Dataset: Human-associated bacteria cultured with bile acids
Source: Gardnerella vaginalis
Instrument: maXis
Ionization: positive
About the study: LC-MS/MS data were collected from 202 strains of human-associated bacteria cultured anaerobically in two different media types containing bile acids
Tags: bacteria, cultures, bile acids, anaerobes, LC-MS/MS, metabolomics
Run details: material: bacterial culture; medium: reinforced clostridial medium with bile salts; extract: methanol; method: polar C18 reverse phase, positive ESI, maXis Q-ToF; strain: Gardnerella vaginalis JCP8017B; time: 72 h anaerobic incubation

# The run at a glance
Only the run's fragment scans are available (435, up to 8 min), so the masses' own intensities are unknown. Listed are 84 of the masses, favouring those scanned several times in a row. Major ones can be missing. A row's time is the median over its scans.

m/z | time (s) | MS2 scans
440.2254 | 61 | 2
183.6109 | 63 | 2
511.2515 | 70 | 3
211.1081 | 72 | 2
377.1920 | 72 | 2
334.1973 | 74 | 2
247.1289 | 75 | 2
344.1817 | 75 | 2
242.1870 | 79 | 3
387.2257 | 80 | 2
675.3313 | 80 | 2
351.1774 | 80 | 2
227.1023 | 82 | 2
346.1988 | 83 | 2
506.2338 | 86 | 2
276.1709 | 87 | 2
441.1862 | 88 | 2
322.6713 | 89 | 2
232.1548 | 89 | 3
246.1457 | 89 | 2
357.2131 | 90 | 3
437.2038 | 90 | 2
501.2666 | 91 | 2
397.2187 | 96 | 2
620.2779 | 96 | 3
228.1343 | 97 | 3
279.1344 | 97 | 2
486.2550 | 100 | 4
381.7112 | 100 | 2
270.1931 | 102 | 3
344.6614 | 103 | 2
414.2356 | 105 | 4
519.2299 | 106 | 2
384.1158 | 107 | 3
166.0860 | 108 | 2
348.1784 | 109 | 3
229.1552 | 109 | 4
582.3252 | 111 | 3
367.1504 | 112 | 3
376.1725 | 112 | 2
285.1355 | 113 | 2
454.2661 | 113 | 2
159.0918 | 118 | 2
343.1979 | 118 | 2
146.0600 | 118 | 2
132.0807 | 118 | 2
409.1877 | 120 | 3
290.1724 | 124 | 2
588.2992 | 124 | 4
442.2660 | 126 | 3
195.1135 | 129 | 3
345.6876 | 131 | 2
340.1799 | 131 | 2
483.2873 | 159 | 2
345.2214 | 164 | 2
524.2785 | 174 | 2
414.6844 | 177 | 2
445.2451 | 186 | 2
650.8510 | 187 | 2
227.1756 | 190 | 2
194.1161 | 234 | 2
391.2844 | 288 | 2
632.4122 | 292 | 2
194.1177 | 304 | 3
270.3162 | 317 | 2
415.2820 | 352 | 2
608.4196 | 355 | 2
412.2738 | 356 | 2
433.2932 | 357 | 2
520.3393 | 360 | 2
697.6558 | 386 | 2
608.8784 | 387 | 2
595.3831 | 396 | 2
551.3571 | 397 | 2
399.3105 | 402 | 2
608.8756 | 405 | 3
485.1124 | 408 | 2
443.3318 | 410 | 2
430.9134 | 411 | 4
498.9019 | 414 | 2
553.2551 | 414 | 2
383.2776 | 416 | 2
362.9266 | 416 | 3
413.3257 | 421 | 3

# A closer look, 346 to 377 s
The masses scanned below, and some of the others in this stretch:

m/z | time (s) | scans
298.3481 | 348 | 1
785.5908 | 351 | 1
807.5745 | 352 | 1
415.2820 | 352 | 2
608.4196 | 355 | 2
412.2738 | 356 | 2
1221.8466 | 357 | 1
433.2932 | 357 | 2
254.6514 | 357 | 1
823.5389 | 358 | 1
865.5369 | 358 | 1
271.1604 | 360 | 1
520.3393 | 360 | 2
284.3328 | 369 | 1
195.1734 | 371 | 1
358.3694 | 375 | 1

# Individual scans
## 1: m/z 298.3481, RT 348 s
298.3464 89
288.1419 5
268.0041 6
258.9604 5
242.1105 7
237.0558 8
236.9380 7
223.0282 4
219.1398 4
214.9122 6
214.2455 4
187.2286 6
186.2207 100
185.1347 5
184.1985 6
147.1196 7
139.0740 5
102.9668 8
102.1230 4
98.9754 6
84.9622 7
Ion formula C20H44N+; adduct and structure open. Confidence 0.97. Class: Organonitrogen compounds. A better scan would help confirm this.
Fragment ions:
- m/z 298.3464 precursor
- m/z 186.2207 C12H28N+

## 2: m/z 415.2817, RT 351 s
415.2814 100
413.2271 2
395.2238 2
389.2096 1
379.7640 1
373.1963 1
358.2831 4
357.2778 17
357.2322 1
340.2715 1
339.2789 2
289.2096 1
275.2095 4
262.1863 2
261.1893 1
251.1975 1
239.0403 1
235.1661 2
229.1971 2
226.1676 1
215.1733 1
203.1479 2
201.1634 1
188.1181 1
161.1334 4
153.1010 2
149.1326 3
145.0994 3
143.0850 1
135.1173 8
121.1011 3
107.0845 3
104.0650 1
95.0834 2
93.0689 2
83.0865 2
Ion formula C24H40NaO4+; adduct and structure open. Confidence 0.99. Class: Steroids and steroid derivatives.
Fragment ions:
- m/z 415.2814 precursor
- m/z 251.1975 C14H28NaO2+
- m/z 235.1661 C13H24NaO2+
- m/z 201.1634 C15H21+
- m/z 161.1334 C12H17+
- m/z 149.1326 C11H17+
- m/z 143.0850 C11H11+
- m/z 135.1173 C10H15+
- m/z 121.1011 C9H13+
- m/z 83.0865 C6H11+
Possible structures for C24H40O4 [M+Na]+ (probability):
- Deoxycholic acid, CC(CCC(=O)O)C1CCC2C3CCC4CC(O)CCC4(C)C3CC(O)C12C: 10%
- ChenoDeoxyCholic acid, CC(CCC(=O)O)C1CCC2C3C(O)CC4CC(O)CCC4(C)C3CCC12C: 6%
- CC(CCC(=O)O)C1CCC2C3C(O)C(O)C4CCCCC4(C)C3CCC12C: 4%
- CC(CCC(=O)O)C1CC(O)C2C3CCC4CC(O)CCC4(C)C3CCC12C: 3%
- other: 77%

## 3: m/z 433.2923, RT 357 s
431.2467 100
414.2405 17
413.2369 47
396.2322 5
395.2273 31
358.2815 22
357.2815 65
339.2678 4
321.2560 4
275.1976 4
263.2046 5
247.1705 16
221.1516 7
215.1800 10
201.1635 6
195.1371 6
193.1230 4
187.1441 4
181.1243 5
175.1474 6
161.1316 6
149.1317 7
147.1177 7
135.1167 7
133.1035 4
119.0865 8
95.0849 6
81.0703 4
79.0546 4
Ion formula C24H42NaO5+; adduct and structure open. Another ion of the same compound would help confirm this. Much of the strong signal is not assigned to this ion.

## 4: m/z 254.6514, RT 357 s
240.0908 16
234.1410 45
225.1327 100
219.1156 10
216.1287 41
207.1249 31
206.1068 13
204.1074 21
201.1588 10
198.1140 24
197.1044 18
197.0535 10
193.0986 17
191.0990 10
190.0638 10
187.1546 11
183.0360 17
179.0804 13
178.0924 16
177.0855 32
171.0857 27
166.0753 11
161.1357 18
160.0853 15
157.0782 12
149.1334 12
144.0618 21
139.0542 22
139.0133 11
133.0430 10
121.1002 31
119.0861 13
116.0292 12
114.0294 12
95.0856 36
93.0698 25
No annotation.

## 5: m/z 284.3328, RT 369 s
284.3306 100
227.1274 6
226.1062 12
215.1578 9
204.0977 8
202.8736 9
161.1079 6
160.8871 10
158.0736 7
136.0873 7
Best ion formula, uncertain: C19H42N+. A better scan would help confirm this.

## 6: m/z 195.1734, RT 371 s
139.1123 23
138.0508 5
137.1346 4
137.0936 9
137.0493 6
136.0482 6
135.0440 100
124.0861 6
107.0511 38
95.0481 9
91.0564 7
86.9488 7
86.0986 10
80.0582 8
Ion formula C13H23O+; adduct and structure open. A better scan would help confirm this. Much of the strong signal is not assigned to this ion.

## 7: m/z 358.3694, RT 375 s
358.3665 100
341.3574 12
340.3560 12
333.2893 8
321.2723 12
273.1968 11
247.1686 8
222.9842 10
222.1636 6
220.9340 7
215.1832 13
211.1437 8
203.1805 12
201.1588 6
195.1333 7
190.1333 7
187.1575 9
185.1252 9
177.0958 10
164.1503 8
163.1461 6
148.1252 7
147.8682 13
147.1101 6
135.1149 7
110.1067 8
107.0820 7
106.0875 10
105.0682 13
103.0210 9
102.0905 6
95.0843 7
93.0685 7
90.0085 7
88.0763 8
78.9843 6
Best ion formula, uncertain: C22H48NO2+.

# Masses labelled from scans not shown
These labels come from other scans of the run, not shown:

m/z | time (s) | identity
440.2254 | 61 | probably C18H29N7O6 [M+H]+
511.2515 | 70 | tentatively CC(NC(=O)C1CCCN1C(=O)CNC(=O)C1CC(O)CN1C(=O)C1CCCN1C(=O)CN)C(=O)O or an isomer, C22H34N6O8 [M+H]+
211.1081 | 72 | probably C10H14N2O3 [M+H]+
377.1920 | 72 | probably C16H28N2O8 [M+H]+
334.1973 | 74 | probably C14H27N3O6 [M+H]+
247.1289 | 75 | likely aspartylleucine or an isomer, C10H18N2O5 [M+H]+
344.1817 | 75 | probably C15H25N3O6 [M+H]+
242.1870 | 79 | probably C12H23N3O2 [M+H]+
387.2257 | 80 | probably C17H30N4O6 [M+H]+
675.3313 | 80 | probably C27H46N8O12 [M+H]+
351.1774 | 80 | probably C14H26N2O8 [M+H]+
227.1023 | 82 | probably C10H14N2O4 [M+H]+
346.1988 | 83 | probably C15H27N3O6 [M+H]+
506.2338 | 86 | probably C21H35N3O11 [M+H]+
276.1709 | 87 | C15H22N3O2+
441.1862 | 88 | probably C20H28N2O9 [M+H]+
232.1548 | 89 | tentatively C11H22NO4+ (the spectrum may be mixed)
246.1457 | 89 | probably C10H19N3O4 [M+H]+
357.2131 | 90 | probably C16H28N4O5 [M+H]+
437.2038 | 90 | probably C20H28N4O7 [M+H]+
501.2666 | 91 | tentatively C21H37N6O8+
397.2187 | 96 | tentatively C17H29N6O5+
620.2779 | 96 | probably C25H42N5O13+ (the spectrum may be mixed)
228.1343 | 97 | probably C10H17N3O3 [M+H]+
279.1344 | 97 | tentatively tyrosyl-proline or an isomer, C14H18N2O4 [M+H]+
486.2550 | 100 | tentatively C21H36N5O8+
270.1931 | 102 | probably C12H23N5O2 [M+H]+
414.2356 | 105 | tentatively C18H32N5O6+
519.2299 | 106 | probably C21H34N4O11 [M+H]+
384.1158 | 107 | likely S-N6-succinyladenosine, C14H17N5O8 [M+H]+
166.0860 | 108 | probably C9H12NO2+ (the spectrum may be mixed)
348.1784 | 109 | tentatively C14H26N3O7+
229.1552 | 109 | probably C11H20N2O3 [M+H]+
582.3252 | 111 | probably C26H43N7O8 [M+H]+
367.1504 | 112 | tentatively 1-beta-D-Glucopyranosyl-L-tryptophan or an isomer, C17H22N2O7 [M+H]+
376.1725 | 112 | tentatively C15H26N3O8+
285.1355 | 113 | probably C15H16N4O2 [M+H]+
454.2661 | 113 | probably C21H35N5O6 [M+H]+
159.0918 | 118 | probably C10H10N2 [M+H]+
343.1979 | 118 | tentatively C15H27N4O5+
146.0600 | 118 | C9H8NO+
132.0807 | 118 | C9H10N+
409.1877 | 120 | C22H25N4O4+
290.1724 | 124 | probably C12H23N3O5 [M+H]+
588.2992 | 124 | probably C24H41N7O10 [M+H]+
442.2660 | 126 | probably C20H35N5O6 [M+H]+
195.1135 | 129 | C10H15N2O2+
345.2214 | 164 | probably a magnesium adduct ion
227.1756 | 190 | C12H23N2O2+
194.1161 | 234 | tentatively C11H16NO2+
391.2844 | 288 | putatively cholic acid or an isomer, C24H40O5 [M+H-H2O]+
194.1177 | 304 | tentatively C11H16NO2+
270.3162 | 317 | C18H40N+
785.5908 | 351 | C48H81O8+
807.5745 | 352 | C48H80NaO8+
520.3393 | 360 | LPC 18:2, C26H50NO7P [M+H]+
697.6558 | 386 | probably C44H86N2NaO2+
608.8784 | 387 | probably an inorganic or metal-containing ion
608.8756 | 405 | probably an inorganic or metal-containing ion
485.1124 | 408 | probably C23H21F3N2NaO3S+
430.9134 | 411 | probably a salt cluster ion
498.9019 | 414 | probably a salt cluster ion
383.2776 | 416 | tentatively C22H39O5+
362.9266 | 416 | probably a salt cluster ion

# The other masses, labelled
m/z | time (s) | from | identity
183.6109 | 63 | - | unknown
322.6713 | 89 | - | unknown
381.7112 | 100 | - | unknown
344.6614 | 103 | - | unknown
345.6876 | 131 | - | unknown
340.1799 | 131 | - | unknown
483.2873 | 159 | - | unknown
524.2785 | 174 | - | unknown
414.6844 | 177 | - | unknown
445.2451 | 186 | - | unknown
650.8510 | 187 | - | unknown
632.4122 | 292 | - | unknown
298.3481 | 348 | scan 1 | probably C20H44N+
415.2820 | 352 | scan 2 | C24H40NaO4+
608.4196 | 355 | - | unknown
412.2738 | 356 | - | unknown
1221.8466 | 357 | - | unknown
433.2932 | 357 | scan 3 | probably C24H42NaO5+ (the spectrum may be mixed)
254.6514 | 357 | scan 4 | unknown
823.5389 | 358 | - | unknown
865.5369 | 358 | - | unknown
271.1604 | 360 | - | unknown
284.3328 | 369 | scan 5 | tentatively C19H42N+
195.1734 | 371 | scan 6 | probably C13H23O+ (the spectrum may be mixed)
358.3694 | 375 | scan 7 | tentatively C22H48NO2+
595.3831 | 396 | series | probably an ethoxylated polymer, one of a series 44.026 Da apart in neutral mass
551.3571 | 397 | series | probably an ethoxylated polymer, one of a series 44.026 Da apart in neutral mass
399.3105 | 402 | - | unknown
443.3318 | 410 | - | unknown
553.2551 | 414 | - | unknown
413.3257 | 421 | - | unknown